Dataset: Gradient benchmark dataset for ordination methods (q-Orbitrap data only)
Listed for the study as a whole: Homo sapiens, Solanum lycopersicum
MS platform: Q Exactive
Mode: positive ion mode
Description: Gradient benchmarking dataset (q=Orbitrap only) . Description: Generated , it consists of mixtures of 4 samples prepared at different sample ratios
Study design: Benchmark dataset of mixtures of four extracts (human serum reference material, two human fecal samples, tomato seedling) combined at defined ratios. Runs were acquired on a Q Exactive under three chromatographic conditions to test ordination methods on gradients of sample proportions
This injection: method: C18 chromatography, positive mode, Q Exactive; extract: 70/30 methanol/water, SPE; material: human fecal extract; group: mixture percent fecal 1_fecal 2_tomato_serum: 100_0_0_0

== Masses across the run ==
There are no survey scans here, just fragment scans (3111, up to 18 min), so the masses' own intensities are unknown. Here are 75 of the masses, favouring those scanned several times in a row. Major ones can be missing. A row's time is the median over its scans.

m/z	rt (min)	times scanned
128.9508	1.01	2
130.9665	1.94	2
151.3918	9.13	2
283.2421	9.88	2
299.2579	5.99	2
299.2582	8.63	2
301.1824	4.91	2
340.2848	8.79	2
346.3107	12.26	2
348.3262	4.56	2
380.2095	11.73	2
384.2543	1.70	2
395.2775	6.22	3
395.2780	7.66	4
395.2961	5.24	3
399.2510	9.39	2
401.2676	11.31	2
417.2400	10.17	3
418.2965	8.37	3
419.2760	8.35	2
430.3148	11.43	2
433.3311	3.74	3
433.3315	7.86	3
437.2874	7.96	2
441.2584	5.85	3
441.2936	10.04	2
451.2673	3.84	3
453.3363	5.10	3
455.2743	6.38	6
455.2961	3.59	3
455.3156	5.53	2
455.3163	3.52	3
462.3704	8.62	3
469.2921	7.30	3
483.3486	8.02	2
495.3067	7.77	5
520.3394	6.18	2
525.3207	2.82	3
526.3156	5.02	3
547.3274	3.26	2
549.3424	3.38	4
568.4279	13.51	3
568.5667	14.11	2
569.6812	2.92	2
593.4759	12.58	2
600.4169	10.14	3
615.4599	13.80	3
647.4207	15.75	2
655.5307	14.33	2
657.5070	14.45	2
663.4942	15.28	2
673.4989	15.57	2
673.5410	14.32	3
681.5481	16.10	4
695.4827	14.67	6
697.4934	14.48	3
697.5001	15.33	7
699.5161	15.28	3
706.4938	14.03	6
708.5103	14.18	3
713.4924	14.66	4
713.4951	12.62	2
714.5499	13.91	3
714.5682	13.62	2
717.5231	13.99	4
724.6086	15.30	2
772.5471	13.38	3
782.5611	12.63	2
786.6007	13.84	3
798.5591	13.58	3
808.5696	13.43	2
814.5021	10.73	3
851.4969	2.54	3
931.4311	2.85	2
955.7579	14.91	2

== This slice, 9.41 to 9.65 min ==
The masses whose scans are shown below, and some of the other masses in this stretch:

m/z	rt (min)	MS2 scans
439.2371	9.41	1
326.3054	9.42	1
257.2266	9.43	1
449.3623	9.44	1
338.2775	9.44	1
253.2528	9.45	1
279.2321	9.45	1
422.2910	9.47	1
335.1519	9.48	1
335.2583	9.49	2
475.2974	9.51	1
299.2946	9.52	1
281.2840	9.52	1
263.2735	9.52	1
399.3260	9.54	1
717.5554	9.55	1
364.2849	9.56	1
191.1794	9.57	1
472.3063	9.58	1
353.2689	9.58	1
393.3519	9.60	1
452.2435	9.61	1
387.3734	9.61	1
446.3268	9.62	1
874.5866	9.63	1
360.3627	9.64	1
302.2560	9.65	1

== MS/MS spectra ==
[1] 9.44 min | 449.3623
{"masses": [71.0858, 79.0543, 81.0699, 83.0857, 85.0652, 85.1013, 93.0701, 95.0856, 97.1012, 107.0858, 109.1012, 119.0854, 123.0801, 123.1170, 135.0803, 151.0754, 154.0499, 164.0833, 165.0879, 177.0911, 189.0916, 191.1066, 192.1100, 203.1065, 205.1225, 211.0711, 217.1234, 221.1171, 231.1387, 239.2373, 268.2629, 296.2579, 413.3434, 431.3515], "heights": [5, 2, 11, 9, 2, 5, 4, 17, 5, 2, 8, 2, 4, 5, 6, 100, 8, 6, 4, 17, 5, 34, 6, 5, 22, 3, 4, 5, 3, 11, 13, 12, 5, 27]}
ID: The ion is C28H49O4+. (p = 0.99). Class: Prenol lipids.
Peaks: 431.3515 C28H47O3+ | 239.2373 C16H31O+ | 221.1171 C13H17O3+ | 205.1225 C13H17O2+ | 203.1065 C13H15O2+ | 191.1066 C12H15O2+ | 189.0916 C12H13O2+ | 177.0911 C11H13O2+ | 151.0754 C9H11O2+ | 135.0803 C9H11O+ | 123.0801 C8H11O+ | 109.1012 C8H13+ | 97.1012 C7H13+ | 95.0856 C7H11+ | 85.1013 C6H13+ | 83.0857 C6H11+ | 81.0699 C6H9+ | 71.0858 C5H11+

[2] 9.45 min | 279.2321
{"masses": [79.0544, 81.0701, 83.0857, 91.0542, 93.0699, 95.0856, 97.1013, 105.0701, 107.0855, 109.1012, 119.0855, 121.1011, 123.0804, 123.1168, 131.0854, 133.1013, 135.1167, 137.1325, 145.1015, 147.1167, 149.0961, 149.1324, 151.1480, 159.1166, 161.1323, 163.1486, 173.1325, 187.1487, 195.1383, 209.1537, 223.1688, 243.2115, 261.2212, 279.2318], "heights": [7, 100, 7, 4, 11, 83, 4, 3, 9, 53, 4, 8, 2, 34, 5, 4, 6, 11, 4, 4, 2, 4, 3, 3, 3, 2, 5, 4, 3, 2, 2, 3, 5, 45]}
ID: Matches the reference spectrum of FA 18:3: C18H30O2, ion [M+H]+.
Peaks: 279.2318 C18H31O2+ (precursor) | 261.2212 C18H29O+ | 243.2115 C18H27+ | 223.1688 C14H23O2+ | 209.1537 C13H21O2+ | 195.1383 C12H19O2+ | 163.1486 C12H19+ | 161.1323 C12H17+ | 151.1480 C11H19+ | 149.1324 C11H17+ | 149.0961 C10H13O+ | 147.1167 C11H15+ | 145.1015 C11H13+ | 137.1325 C10H17+ | 131.0854 C10H11+ | 123.0804 C8H11O+ | 119.0855 C9H11+ | 109.1012 C8H13+ | 107.0855 C8H11+ | 105.0701 C8H9+ | 97.1013 C7H13+ | 95.0856 C7H11+ | 93.0699 C7H9+ | 91.0542 C7H7+ | 83.0857 C6H11+ | 81.0701 C6H9+ | 79.0544 C6H7+

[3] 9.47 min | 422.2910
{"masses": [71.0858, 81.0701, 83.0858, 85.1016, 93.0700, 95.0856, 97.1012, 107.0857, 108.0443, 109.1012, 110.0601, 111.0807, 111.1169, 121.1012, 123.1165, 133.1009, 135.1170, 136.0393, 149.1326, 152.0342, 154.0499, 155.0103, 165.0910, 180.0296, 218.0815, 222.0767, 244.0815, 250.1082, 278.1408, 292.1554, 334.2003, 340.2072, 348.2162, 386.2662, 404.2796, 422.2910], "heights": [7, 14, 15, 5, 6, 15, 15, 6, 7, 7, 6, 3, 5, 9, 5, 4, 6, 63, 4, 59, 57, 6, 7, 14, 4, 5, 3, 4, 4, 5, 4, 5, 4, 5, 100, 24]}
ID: The ion is C24H40NO5+. (p = 1.00). Class: Benzene and substituted derivatives.
Peaks: 422.2910 C24H40NO5+ (precursor) | 404.2796 C24H38NO4+ | 250.1082 C13H16NO4+ | 222.0767 C11H12NO4+ | 180.0296 C8H6NO4+ | 165.0910 C10H13O2+ | 154.0499 C7H8NO3+ | 152.0342 C7H6NO3+ | 136.0393 C7H6NO2+ | 111.1169 C8H15+ | 110.0601 C6H8NO+ | 109.1012 C8H13+ | 108.0443 C6H6NO+ | 107.0857 C8H11+ | 97.1012 C7H13+ | 95.0856 C7H11+ | 93.0700 C7H9+ | 85.1016 C6H13+ | 83.0858 C6H11+ | 81.0701 C6H9+ | 71.0858 C5H11+

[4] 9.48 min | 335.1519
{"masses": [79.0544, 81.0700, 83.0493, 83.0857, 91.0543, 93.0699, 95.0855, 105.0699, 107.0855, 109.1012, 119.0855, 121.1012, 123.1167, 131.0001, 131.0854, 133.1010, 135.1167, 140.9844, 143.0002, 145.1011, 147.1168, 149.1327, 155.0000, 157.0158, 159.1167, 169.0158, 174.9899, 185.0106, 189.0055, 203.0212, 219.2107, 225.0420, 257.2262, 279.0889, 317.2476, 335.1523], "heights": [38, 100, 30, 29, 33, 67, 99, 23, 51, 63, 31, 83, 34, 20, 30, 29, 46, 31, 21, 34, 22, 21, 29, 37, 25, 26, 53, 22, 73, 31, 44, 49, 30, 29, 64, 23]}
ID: Losses from the precursor: C4H8 to 279.0889. Low-mass fragments fit 159.1167 C12H15+, 149.1327 C11H17+, 147.1168 C11H15+, 145.1011 C11H13+, 131.0854 C10H11+, 119.0855 C9H11+, 109.1012 C8H13+, 107.0855 C8H11+, 105.0699 C8H9+, 95.0855 C7H11+, 93.0699 C7H9+, 91.0543 C7H7+, 83.0857 C6H11+, 83.0493 C5H7O+, 81.0700 C6H9+, 79.0544 C6H7+. Often a marker: 91.0543 (benzyl or tropylium); isomers are possible.

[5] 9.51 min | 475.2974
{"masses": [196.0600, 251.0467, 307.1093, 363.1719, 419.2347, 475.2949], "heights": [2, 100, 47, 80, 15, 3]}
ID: Likely formula C28H43O4P ([M+H]+, ion C28H44O4P+). (p = 0.99).
Possible structures for C28H43O4P [M+H]+ (probability): bis(2,4-ditert-butylphenyl) hydrogen phosphate, CC(C)(C)c1ccc(OP(=O)(O)Oc2ccc(C(C)(C)C)cc2C(C)(C)C)c(C(C)(C)C)c1, p=0.41 | none of these, p=0.59
Peaks: 475.2949 C28H44O4P+ (precursor) | 419.2347 C24H36O4P+ | 363.1719 C20H28O4P+ | 307.1093 C16H20O4P+ | 251.0467 C12H12O4P+

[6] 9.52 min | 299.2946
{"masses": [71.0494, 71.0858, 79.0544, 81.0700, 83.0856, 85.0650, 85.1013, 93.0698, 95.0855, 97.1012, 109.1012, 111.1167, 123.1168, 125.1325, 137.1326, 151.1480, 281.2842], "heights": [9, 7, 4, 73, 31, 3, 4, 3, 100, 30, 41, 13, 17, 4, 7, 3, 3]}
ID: Likely formula C19H38O2 ([M+H]+, ion C19H39O2+). (p = 0.84).
Possible structures for C19H38O2 [M+H]+ (probability): nonadec-10-ene-1,2-diol, CCCCCCCCC=CCCCCCCCC(O)CO, p=0.07 | 10-hydroxynonadecan-2-one, CCCCCCCCCC(O)CCCCCCCC(C)=O, p=0.05 | none of these, p=0.88
Peaks: 137.1326 C10H17+ | 111.1167 C8H15+ | 109.1012 C8H13+ | 97.1012 C7H13+ | 95.0855 C7H11+ | 85.1013 C6H13+ | 83.0856 C6H11+ | 81.0700 C6H9+ | 79.0544 C6H7+ | 71.0858 C5H11+ | 71.0494 C4H7O+

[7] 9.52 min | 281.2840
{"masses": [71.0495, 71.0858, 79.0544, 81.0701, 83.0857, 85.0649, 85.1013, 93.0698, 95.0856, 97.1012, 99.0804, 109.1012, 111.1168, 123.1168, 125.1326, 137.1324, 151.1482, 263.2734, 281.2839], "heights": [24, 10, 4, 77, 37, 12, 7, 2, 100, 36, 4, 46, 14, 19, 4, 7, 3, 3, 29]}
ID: Comes out with scan 6, and together they fit one molecule, C19H38O2, as [M+H]+ there and [M+H-H2O]+ here. That would make the ion C19H37O+.
Peaks: 281.2839 C19H37O+ (precursor) | 137.1324 C10H17+ | 125.1326 C9H17+ | 111.1168 C8H15+ | 109.1012 C8H13+ | 99.0804 C6H11O+ | 97.1012 C7H13+ | 95.0856 C7H11+ | 85.1013 C6H13+ | 85.0649 C5H9O+ | 83.0857 C6H11+ | 81.0701 C6H9+ | 79.0544 C6H7+ | 71.0858 C5H11+ | 71.0495 C4H7O+

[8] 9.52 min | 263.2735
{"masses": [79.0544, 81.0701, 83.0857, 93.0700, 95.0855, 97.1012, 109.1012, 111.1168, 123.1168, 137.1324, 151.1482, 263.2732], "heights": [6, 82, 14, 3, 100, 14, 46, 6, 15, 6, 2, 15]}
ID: Comes out with scan 6, and together they fit one molecule, C19H38O2, as [M+H]+ there and [M+H-2H2O]+ here. So this ion is probably C19H35+.
Peaks: 263.2732 C19H35+ (precursor) | 137.1324 C10H17+ | 111.1168 C8H15+ | 109.1012 C8H13+ | 97.1012 C7H13+ | 95.0855 C7H11+ | 83.0857 C6H11+ | 81.0701 C6H9+ | 79.0544 C6H7+

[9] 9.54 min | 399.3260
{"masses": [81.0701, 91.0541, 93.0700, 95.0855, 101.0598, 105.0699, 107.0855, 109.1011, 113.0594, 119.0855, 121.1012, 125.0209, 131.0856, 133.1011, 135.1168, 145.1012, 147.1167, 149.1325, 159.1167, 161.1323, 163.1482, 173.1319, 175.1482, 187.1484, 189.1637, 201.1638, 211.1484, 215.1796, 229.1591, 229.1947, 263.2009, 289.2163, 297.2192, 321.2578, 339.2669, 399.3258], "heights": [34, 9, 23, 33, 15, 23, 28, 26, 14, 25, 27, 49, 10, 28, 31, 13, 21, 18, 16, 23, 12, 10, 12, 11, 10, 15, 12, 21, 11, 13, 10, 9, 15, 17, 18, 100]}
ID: Likely formula C27H46O4 ([M+H-2H2O]+, ion C27H43O2+). (p = 0.71). Class: Steroids and steroid derivatives.
Possible structures (probability): 3beta,7beta-Dihydroxy-5beta-cholestan-26-oic acid, CC(CCCC(C)C1CCC2C3C(O)CC4CC(O)CCC4(C)C3CCC12C)C(=O)O as [M+H-2H2O]+, p=0.10 | 3-hydroxy-5-cholestenoic acid, CC(CCCC(C)C1CCC2C3CC=C4CC(O)CCC4(C)C3CCC12C)C(=O)O as [M+H-H2O]+, p=0.10 | none of these, p=0.80
Peaks: 399.3258 C27H43O2+ (precursor) | 339.2669 C24H35O+ | 321.2578 C24H33+ | 289.2163 C19H29O2+ | 263.2009 C17H27O2+ | 229.1947 C17H25+ | 229.1591 C16H21O+ | 215.1796 C16H23+ | 211.1484 C16H19+ | 201.1638 C15H21+ | 189.1637 C14H21+ | 187.1484 C14H19+ | 175.1482 C13H19+ | 173.1319 C13H17+ | 163.1482 C12H19+ | 161.1323 C12H17+ | 159.1167 C12H15+ | 149.1325 C11H17+ | 147.1167 C11H15+ | 145.1012 C11H13+ | 131.0856 C10H11+ | 119.0855 C9H11+ | 113.0594 C6H9O2+ | 109.1011 C8H13+ | 107.0855 C8H11+ | 105.0699 C8H9+ | 101.0598 C5H9O2+ | 95.0855 C7H11+ | 93.0700 C7H9+ | 91.0541 C7H7+ | 81.0701 C6H9+

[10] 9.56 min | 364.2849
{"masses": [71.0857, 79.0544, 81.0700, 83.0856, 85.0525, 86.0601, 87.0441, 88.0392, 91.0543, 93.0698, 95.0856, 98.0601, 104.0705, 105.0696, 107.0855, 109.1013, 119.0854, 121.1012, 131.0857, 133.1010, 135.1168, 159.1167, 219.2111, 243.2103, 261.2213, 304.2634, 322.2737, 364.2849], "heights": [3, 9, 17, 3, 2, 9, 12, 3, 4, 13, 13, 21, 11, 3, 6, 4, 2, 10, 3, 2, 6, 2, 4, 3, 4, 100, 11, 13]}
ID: The ion is C22H38NO3+. (p = 0.99).
Possible structures for C22H37NO3 [M+H]+ (probability): CCC=CCC=CCC=CCCCCCCCC(=O)NCCOC(C)=O (in silico), p=0.10 | none of these, p=0.90
Peaks: 364.2849 C22H38NO3+ (precursor) | 322.2737 C20H36NO2+ | 304.2634 C20H34NO+ | 261.2213 C18H29O+ | 219.2111 C16H27+ | 109.1013 C8H13+ | 107.0855 C8H11+ | 104.0705 C4H10NO2+ | 98.0601 C5H8NO+ | 95.0856 C7H11+ | 93.0698 C7H9+ | 87.0441 C4H7O2+ | 86.0601 C4H8NO+ | 81.0700 C6H9+ | 79.0544 C6H7+

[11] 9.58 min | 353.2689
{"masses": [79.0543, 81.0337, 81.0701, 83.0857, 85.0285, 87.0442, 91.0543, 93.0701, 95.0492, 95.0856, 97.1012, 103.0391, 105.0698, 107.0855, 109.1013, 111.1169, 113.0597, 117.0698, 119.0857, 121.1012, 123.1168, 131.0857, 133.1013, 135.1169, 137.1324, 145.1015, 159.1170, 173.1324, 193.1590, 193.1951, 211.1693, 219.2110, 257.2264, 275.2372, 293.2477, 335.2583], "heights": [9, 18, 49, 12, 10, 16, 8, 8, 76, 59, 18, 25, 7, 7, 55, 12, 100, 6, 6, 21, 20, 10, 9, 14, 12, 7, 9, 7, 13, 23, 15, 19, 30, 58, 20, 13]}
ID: The ion is C21H37O4+. May be an in-source fragment. (p = 0.99).
Peaks: 335.2583 C21H35O3+ | 293.2477 C19H33O2+ | 275.2372 C19H31O+ | 257.2264 C19H29+ | 219.2110 C16H27+ | 211.1693 C13H23O2+ | 193.1951 C14H25+ | 193.1590 C13H21O+ | 173.1324 C13H17+ | 159.1170 C12H15+ | 145.1015 C11H13+ | 137.1324 C10H17+ | 131.0857 C10H11+ | 119.0857 C9H11+ | 117.0698 C9H9+ | 113.0597 C6H9O2+ | 111.1169 C8H15+ | 109.1013 C8H13+ | 107.0855 C8H11+ | 105.0698 C8H9+ | 103.0391 C4H7O3+ | 97.1012 C7H13+ | 95.0856 C7H11+ | 95.0492 C6H7O+ | 93.0701 C7H9+ | 91.0543 C7H7+ | 87.0442 C4H7O2+ | 85.0285 C4H5O2+ | 83.0857 C6H11+ | 81.0701 C6H9+ | 81.0337 C5H5O+ | 79.0543 C6H7+

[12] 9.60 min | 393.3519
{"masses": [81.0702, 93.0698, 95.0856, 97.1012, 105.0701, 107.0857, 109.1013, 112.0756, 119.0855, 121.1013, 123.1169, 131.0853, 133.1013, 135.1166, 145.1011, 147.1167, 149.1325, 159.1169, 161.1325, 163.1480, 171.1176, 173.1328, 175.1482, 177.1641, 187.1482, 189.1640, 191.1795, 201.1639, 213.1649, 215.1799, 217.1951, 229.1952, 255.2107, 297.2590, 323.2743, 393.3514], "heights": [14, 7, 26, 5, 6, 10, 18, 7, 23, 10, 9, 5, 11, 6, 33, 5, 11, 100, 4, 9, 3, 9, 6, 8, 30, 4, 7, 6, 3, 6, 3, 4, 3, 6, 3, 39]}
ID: The ion is C29H45+. (p = 1.00).
Peaks: 393.3514 C29H45+ (precursor) | 229.1952 C17H25+ | 215.1799 C16H23+ | 201.1639 C15H21+ | 191.1795 C14H23+ | 189.1640 C14H21+ | 187.1482 C14H19+ | 177.1641 C13H21+ | 175.1482 C13H19+ | 173.1328 C13H17+ | 163.1480 C12H19+ | 159.1169 C12H15+ | 149.1325 C11H17+ | 147.1167 C11H15+ | 145.1011 C11H13+ | 131.0853 C10H11+ | 119.0855 C9H11+ | 109.1013 C8H13+ | 107.0857 C8H11+ | 105.0701 C8H9+ | 97.1012 C7H13+ | 95.0856 C7H11+ | 93.0698 C7H9+ | 81.0702 C6H9+

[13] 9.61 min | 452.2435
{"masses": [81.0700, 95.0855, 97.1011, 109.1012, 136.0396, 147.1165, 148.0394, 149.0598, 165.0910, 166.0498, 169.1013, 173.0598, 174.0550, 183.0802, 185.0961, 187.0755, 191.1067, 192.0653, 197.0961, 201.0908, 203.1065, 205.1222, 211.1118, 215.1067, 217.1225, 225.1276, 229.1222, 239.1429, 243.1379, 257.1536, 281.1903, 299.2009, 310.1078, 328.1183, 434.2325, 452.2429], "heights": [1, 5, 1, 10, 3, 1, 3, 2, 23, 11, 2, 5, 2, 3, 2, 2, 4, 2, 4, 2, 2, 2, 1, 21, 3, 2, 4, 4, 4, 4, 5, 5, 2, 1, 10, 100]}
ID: The ion is C27H34NO5+. (p = 0.95).
Peaks: 452.2429 C27H34NO5+ (precursor) | 434.2325 C27H32NO4+ | 328.1183 C18H18NO5+ | 310.1078 C18H16NO4+ | 299.2009 C20H27O2+ | 281.1903 C20H25O+ | 257.1536 C17H21O2+ | 243.1379 C16H19O2+ | 239.1429 C17H19O+ | 229.1222 C15H17O2+ | 225.1276 C16H17O+ | 217.1225 C14H17O2+ | 215.1067 C14H15O2+ | 211.1118 C15H15O+ | 205.1222 C13H17O2+ | 203.1065 C13H15O2+ | 201.0908 C13H13O2+ | 197.0961 C14H13O+ | 192.0653 C10H10NO3+ | 191.1067 C12H15O2+ | 187.0755 C12H11O2+ | 185.0961 C13H13O+ | 183.0802 C13H11O+ | 174.0550 C10H8NO2+ | 173.0598 C11H9O2+ | 169.1013 C13H13+ | 166.0498 C8H8NO3+ | 165.0910 C10H13O2+ | 149.0598 C9H9O2+ | 148.0394 C8H6NO2+ | 147.1165 C11H15+ | 136.0396 C7H6NO2+ | 109.1012 C8H13+ | 97.1011 C7H13+ | 95.0855 C7H11+ | 81.0700 C6H9+

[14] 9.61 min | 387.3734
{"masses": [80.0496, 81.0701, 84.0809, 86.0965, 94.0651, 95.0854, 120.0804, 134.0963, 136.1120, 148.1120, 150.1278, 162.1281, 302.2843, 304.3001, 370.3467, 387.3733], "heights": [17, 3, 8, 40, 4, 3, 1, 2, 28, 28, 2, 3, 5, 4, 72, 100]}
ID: The ion is C26H47N2+. (p = 0.95).
Peaks: 387.3733 C26H47N2+ (precursor) | 370.3467 C26H44N+ | 304.3001 C21H38N+ | 302.2843 C21H36N+ | 162.1281 C11H16N+ | 148.1120 C10H14N+ | 136.1120 C9H14N+ | 95.0854 C7H11+ | 94.0651 C6H8N+ | 86.0965 C5H12N+ | 84.0809 C5H10N+ | 81.0701 C6H9+ | 80.0496 C5H6N+

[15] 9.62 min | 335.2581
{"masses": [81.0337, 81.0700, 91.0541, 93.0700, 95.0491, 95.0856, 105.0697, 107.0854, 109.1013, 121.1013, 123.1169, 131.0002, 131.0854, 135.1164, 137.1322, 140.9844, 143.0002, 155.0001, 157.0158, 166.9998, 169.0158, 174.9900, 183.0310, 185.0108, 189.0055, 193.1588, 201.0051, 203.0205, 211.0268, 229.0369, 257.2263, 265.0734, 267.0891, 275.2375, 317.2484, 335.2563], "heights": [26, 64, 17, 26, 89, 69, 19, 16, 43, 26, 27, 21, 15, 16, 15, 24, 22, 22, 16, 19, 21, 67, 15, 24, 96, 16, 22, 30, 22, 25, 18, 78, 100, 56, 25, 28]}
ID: The ion is C21H35O3+. Another ion of the same compound would help confirm this.

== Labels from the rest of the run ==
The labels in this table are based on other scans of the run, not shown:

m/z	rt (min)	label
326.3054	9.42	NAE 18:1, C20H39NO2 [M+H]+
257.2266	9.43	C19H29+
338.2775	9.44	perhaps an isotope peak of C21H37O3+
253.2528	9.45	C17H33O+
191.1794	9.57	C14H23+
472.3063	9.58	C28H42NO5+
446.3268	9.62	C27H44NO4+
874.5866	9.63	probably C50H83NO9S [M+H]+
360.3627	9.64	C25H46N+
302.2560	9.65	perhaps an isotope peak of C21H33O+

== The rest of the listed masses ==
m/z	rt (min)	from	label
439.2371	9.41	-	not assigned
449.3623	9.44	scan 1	C28H49O4+
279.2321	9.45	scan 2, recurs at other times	putatively FA 18:3, C18H30O2 [M+H]+ (perhaps background, or a peak's tail)
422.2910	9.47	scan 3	C24H40NO5+
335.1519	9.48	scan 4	not assigned
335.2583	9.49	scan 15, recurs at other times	probably C21H35O3+ (perhaps background, or a peak's tail)
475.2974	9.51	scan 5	probably C28H43O4P [M+H]+
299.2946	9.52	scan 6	probably C19H38O2 [M+H]+
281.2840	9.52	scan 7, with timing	probably [M+H-H2O]+ of the molecule that gives 299.2946 (C19H38O2)
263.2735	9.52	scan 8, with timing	probably [M+H-2H2O]+ of the molecule that gives 299.2946 (C19H38O2)
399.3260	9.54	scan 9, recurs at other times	probably C27H46O4 [M+H-2H2O]+ (perhaps background, or a peak's tail)
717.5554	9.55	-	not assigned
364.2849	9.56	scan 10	C22H38NO3+
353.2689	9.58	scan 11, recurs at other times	C21H37O4+ (perhaps background, or a peak's tail)
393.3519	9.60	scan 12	C29H45+
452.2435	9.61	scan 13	C27H34NO5+
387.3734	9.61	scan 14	C26H47N2+

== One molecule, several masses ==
- At 9.52 min, 3 masses probably come from one molecule, C19H38O2: 299.2946 [M+H]+, 281.2840 [M+H-H2O]+ and 263.2735 [M+H-2H2O]+.